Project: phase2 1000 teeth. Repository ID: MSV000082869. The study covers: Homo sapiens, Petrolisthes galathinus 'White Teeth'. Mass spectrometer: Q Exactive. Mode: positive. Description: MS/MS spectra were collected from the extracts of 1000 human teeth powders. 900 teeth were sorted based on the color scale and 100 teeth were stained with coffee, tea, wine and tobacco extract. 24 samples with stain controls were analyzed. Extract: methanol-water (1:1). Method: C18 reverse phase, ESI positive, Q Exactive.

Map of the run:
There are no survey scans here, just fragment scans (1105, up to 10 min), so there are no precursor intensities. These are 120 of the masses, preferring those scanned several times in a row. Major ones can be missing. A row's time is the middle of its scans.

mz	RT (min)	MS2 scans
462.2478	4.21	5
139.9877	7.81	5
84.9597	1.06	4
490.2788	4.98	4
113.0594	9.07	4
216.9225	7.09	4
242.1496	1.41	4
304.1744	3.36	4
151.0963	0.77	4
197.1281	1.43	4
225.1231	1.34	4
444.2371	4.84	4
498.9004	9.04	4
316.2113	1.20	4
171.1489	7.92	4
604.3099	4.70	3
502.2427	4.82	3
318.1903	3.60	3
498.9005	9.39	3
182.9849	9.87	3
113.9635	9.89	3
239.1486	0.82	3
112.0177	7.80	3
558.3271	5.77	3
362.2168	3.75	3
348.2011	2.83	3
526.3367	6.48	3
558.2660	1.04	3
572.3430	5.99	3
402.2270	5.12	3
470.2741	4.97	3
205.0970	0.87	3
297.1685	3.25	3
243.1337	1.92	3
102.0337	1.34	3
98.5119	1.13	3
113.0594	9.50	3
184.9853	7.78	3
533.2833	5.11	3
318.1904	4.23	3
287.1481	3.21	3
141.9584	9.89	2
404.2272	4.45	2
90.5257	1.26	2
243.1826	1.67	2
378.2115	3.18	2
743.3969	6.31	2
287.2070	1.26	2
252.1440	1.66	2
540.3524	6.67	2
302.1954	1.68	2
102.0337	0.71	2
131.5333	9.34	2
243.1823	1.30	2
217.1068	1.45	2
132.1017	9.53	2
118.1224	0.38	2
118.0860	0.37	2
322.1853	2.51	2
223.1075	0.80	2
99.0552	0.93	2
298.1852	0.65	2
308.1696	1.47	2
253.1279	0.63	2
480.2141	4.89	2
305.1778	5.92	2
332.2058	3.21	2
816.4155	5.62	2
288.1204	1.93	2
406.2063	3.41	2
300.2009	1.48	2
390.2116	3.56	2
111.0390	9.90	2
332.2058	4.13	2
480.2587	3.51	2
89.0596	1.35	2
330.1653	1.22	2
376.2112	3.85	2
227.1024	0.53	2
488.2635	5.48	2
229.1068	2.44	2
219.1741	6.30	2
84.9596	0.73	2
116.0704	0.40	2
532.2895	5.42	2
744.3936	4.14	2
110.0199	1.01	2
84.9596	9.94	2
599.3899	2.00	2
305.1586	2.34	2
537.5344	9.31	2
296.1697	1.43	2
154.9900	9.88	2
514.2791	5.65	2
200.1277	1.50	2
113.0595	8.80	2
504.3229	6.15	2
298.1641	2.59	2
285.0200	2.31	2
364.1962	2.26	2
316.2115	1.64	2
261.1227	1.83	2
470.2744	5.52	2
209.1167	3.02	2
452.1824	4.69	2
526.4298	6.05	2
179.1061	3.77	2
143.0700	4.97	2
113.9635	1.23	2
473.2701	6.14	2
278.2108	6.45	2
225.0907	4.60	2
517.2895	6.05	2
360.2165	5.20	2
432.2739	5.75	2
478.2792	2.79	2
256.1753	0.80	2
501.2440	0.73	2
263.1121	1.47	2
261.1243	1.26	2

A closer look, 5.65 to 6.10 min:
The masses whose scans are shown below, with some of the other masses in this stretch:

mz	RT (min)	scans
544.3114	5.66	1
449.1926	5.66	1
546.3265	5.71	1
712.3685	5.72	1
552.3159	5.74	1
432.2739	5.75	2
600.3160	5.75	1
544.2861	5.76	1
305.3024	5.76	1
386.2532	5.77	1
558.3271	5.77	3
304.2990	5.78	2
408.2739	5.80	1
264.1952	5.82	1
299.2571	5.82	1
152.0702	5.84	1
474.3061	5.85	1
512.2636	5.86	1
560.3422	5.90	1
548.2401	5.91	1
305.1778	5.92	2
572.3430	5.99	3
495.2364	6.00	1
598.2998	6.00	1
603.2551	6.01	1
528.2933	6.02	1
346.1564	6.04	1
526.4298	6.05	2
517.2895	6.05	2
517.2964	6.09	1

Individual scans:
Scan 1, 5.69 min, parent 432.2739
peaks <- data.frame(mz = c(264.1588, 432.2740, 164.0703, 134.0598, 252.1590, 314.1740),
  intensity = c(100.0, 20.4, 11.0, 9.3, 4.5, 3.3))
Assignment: The ion is C25H38NO5+.
Peak assignments: 134.0598 C8H8NO+ | 164.0703 C9H10NO2+ | 252.1590 C14H22NO3+ loss of C11H16O2 | 264.1588 C15H22NO3+ loss of C10H16O2 | 432.2740 C25H38NO5+ precursor

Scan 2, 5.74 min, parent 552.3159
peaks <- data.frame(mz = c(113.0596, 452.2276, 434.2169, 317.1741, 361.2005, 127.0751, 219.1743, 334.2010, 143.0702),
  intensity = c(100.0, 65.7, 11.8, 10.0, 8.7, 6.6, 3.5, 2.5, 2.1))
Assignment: The ion is C29H46NO9+.
Peak assignments: 113.0596 C6H9O2+ | 127.0751 C7H11O2+ | 317.1741 C19H25O4+ | 361.2005 C21H29O5+ loss of C8H17NO4 | 434.2169 C23H32NO7+ loss of C6H14O2 | 452.2276 C23H34NO8+ loss of C6H12O

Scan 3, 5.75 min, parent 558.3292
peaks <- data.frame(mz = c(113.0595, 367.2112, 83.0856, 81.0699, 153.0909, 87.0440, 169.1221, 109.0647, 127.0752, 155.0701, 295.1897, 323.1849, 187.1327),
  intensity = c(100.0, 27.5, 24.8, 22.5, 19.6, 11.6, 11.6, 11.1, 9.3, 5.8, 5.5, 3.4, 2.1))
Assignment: Best ion formula, uncertain: C28H48NO10+.
Peak assignments: 81.0699 C6H9+ | 83.0856 C6H11+ | 87.0440 C4H7O2+ | 109.0647 C7H9O+ | 113.0595 C6H9O2+ | 127.0752 C7H11O2+ | 153.0909 C9H13O2+ | 155.0701 C8H11O3+ | 169.1221 C10H17O2+ | 295.1897 C17H27O4+ | 367.2112 C20H31O6+ loss of C8H17NO4

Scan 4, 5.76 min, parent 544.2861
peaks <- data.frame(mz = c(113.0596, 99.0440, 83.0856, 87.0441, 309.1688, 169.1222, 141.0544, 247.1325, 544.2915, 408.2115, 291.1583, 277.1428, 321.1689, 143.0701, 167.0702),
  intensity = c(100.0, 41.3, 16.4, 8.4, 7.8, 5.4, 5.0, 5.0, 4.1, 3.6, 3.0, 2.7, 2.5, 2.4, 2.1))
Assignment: Ion C30H42NO8+, likely [M+NH4]+ of C30H38O8; structure open. Class: Benzene and substituted derivatives.
Ranked candidates for C30H38O8 [M+NH4]+: C=CC(=O)OCCOCCOc1ccc(C(C)(C)c2ccc(OCCOCCOC(=O)C(=C)C)cc2)cc1 (in silico) 0.14 | C=CC(=O)OCCCOCCOc1ccc(C(C)(C)c2ccc(OCCOCCOC(=O)C=C)cc2)cc1 (in silico) 0.04 | other 0.82
Peak assignments: 83.0856 C6H11+ | 87.0441 C4H7O2+ | 99.0440 C5H7O2+ | 113.0596 C6H9O2+ | 141.0544 C7H9O3+ | 169.1222 C10H17O2+ | 247.1325 C15H19O3+ | 309.1688 C17H25O5+ | 544.2915 C30H42NO8+ precursor

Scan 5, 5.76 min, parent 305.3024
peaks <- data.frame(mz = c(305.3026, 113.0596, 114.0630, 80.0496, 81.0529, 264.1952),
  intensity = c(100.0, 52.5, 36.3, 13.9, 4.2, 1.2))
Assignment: Best ion formula, uncertain: C21H38N+. What was isolated is the M+1 isotope of that ion.

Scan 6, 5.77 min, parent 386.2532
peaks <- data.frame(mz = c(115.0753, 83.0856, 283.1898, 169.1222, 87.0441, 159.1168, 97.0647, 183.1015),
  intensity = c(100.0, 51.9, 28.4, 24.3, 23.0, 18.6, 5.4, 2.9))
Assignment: The ion is C20H36NO6+. Class: Fatty Acyls.
Peak assignments: 83.0856 C6H11+ | 87.0441 C4H7O2+ | 97.0647 C6H9O+ | 115.0753 C6H11O2+ | 159.1168 C12H15+ | 169.1222 C10H17O2+ | 283.1898 C16H27O4+ loss of C4H9NO2

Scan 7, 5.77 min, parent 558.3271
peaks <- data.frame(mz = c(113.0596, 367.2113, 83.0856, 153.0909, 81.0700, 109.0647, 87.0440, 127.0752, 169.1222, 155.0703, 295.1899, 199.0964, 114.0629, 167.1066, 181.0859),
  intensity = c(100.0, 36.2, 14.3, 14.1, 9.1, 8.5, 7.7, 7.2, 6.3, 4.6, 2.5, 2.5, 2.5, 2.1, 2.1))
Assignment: Best ion formula, uncertain: C28H48NO10+.
Peak assignments: 81.0700 C6H9+ | 83.0856 C6H11+ | 87.0440 C4H7O2+ | 109.0647 C7H9O+ | 113.0596 C6H9O2+ | 127.0752 C7H11O2+ | 153.0909 C9H13O2+ | 155.0703 C8H11O3+ | 169.1222 C10H17O2+ | 367.2113 C20H31O6+ loss of C8H17NO4

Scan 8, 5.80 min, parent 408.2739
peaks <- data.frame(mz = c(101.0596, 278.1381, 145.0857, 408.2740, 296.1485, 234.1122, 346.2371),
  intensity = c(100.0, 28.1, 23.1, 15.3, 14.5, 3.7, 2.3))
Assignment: The ion is C23H38NO5+.
Peak assignments: 101.0596 C5H9O2+ | 145.0857 C7H13O3+ | 278.1381 C15H20NO4+ loss of C8H18O | 296.1485 C15H22NO5+ loss of C8H16 | 408.2740 C23H38NO5+ precursor

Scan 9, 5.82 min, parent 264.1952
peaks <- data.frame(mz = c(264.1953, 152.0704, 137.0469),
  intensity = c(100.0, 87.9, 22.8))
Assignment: Ion C16H26NO2+, likely [M+H]+ of C16H25NO2; structure open. Class: Benzene and substituted derivatives.
Peak assignments: 137.0469 C7H7NO2+• | 152.0704 C8H10NO2+ loss of C8H16 | 264.1953 C16H26NO2+ precursor

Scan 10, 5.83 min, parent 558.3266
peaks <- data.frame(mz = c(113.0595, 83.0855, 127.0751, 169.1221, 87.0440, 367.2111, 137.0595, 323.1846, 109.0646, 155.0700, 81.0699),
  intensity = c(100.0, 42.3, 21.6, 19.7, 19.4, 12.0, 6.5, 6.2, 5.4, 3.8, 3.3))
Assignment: Best ion formula, uncertain: C28H48NO10+.
Peak assignments: 83.0855 C6H11+ | 87.0440 C4H7O2+ | 109.0646 C7H9O+ | 113.0595 C6H9O2+ | 127.0751 C7H11O2+ | 137.0595 C8H9O2+ | 169.1221 C10H17O2+ | 323.1846 C18H27O5+ | 367.2111 C20H31O6+ loss of C8H17NO4

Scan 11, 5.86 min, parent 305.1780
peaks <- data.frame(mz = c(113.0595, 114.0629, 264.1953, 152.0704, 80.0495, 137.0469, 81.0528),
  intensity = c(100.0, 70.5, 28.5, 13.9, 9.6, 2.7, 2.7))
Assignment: The ion is C14H26NO6+. What was isolated is the M+1 isotope of that ion.

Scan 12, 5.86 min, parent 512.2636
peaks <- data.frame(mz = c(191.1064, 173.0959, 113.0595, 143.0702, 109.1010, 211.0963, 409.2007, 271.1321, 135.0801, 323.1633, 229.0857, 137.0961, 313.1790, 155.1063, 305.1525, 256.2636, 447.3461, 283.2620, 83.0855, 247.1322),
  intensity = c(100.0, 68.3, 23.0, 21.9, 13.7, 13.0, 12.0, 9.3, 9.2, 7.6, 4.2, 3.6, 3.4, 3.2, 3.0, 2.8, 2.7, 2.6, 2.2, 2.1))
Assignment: Ion C29H38NO7+, likely [M+NH4]+ of C29H34O7; structure open. Class: Benzene and substituted derivatives.
Peak assignments: 109.1010 C8H13+ | 113.0595 C6H9O2+ | 135.0801 C9H11O+ | 143.0702 C7H11O3+ | 173.0959 C12H13O+ | 191.1064 C12H15O2+ | 211.0963 C11H15O4+ | 229.0857 C14H13O3+ | 271.1321 C17H19O3+ | 323.1633 C21H23O3+ loss of C8H15NO4 | 409.2007 C25H29O5+ loss of C4H9NO2

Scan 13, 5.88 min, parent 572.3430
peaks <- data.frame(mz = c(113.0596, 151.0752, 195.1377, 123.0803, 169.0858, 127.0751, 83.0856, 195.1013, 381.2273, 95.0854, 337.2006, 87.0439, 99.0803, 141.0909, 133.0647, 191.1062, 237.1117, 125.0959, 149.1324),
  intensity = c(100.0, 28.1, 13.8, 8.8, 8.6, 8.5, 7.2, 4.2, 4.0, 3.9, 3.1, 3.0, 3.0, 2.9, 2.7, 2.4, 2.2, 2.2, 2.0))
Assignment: Ion C29H50NO10+, likely [M+NH4]+ of C29H46O10; structure open. Class: Carboxylic acids and derivatives.
Peak assignments: 83.0856 C6H11+ | 113.0596 C6H9O2+ | 123.0803 C8H11O+ | 127.0751 C7H11O2+ | 151.0752 C9H11O2+ | 169.0858 C9H13O3+ | 195.1013 C11H15O3+ | 195.1377 C12H19O2+ | 381.2273 C21H33O6+ loss of C8H17NO4

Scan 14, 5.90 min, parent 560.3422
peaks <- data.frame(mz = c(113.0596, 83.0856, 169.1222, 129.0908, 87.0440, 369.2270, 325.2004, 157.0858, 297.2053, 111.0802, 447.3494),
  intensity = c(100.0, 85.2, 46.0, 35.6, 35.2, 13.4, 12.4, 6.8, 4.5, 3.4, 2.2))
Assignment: Best ion formula, uncertain: C28H50NO10+.
Peak assignments: 83.0856 C6H11+ | 87.0440 C4H7O2+ | 113.0596 C6H9O2+ | 129.0908 C7H13O2+ | 157.0858 C8H13O3+ | 169.1222 C10H17O2+ | 297.2053 C17H29O4+ | 325.2004 C18H29O5+ | 369.2270 C20H33O6+ loss of C8H17NO4

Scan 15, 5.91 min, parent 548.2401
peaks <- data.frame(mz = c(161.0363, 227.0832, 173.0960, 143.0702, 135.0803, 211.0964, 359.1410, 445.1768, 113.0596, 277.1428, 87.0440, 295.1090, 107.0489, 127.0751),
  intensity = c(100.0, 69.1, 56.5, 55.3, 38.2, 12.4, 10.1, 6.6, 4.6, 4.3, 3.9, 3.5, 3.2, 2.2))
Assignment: Low-mass fragments fit 143.0702 C7H11O3+, 135.0803 C9H11O+. Ranked ion formulas (unconfirmed): C28H39NO8P+ 0.29. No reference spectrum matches.

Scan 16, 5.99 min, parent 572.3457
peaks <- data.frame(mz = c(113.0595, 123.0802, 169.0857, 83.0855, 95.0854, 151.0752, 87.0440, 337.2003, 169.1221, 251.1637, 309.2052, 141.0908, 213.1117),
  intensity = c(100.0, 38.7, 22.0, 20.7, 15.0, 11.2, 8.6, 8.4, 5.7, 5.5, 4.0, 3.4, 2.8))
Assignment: Ion C29H50NO10+, likely [M+NH4]+ of C29H46O10; structure open. Class: Carboxylic acids and derivatives.
Peak assignments: 83.0855 C6H11+ | 87.0440 C4H7O2+ | 95.0854 C7H11+ | 113.0595 C6H9O2+ | 123.0802 C8H11O+ | 151.0752 C9H11O2+ | 169.0857 C9H13O3+ | 169.1221 C10H17O2+ | 251.1637 C15H23O3+ | 337.2003 C19H29O5+

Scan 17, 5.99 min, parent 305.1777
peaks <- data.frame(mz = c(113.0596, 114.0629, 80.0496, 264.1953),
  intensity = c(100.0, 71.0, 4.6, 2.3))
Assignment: The ion is C14H26NO6+. What was isolated is the M+1 isotope of that ion.

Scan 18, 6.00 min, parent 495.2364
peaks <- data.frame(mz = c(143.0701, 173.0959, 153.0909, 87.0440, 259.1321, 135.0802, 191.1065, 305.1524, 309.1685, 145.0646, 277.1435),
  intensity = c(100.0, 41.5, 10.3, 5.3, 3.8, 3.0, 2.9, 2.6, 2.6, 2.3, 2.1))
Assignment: Tentatively C=C(C)C(=O)OCC(O)COc1ccc(C(C)(C)c2ccc(OCC(O)COC(=O)C(=C)C)cc2)cc1 (C29H36O8, [M+H-H2O]+). Class: Benzene and substituted derivatives.
Ranked candidates: C=C(C)C(=O)OCC(O)COc1ccc(C(C)(C)c2ccc(OCC(O)COC(=O)C(=C)C)cc2)cc1 as [M+H-H2O]+ 0.63 | C=C(C)C(=O)OCC(O)COc1ccccc1C(CC)c1ccccc1OCC(O)COC(=O)C(=C)C as [M+H-H2O]+ 0.05 | C=C(C)C(=O)OCC(O)COc1ccc(C(C)(C)c2ccccc2OCC(O)COC(=O)C(=C)C)cc1 as [M+H-H2O]+ 0.04 | C=C(C)C(=O)OCC=COc1ccc(C(C)(C)c2ccc(OCC(O)COC(=O)C(=C)C)cc2)cc1 as [M+H]+ (in silico) 0.03 | C=C(C)C(=O)OCC(O)COc1ccc(C(CC)c2ccc(OCC(O)COC(=O)C(=C)C)cc2)cc1 as [M+H-H2O]+ 0.03 | other 0.22
Peak assignments: 87.0440 C4H7O2+ | 143.0701 C7H11O3+ | 153.0909 C9H13O2+ | 173.0959 C12H13O+

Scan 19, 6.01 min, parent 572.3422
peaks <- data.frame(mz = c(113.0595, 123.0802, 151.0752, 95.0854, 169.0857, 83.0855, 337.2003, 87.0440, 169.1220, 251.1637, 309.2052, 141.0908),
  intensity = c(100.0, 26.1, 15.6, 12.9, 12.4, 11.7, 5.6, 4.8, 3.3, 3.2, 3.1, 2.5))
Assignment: Ion C29H50NO10+, likely [M+NH4]+ of C29H46O10; structure open.
Peak assignments: 83.0855 C6H11+ | 87.0440 C4H7O2+ | 95.0854 C7H11+ | 113.0595 C6H9O2+ | 123.0802 C8H11O+ | 151.0752 C9H11O2+ | 169.0857 C9H13O3+ | 337.2003 C19H29O5+

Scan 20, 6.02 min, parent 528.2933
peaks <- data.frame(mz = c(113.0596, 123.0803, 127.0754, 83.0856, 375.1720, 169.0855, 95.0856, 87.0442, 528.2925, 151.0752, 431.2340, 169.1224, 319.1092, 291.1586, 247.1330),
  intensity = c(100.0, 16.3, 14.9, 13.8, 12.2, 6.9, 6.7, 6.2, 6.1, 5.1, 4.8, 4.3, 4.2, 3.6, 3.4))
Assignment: Ion C30H42NO7+, likely [M+NH4]+ of C30H38O7; structure open. Class: Benzene and substituted derivatives.
Peak assignments: 83.0856 C6H11+ | 87.0442 C4H7O2+ | 95.0856 C7H11+ | 113.0596 C6H9O2+ | 123.0803 C8H11O+ | 127.0754 C7H11O2+ | 151.0752 C9H11O2+ | 169.0855 C9H13O3+ | 169.1224 C10H17O2+ | 528.2925 C30H42NO7+ precursor

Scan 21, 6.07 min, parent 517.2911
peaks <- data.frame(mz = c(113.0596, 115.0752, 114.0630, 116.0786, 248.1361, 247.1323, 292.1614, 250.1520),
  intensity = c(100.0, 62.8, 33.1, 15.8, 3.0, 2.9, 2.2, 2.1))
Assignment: Low-mass fragments fit 115.0752 C6H11O2+, 113.0596 C6H9O2+. Formula: undetermined. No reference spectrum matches.

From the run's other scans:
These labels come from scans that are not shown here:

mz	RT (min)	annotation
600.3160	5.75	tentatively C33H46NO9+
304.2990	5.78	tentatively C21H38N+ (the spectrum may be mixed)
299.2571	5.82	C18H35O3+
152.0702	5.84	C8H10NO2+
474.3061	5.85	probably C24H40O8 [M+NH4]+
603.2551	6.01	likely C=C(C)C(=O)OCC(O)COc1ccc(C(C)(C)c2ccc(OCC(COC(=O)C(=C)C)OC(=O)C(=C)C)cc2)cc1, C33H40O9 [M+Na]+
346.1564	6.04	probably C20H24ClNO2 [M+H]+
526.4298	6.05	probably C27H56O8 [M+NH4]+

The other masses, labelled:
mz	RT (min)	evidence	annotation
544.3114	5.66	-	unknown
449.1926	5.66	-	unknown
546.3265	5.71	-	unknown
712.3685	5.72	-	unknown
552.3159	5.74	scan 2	C29H46NO9+
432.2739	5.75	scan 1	C25H38NO5+
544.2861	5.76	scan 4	probably C30H38O8 [M+NH4]+
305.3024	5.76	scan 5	perhaps an isotope peak of C21H38N+
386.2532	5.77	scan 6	C20H36NO6+
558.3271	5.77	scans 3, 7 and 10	tentatively C28H48NO10+
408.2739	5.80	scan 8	C23H38NO5+
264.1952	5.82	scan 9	probably C16H25NO2 [M+H]+
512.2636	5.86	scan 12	probably C29H34O7 [M+NH4]+
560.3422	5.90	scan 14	tentatively C28H50NO10+
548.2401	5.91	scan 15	unknown
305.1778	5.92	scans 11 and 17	perhaps an isotope peak of C14H26NO6+
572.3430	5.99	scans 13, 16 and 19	probably C29H46O10 [M+NH4]+
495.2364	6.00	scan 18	tentatively C=C(C)C(=O)OCC(O)COc1ccc(C(C)(C)c2ccc(OCC(O)COC(=O)C(=C)C)cc2)cc1, C29H36O8 [M+H-H2O]+, usually a lab contaminant
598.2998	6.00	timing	probably [M+NH4]+ of the molecule that gives 603.2551 (C33H40O9)
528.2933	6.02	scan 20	probably C30H38O7 [M+NH4]+
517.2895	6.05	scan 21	unknown
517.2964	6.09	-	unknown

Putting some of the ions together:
- At 6.01 min, 2 masses probably come from one molecule, likely C=C(C)C(=O)OCC(O)COc1ccc(C(C)(C)c2ccc(OCC(COC(=O)C(=C)C)OC(=O)C(=C)C)cc2)cc1 (C33H40O9): 603.2551 [M+Na]+ and 598.2998 [M+NH4]+.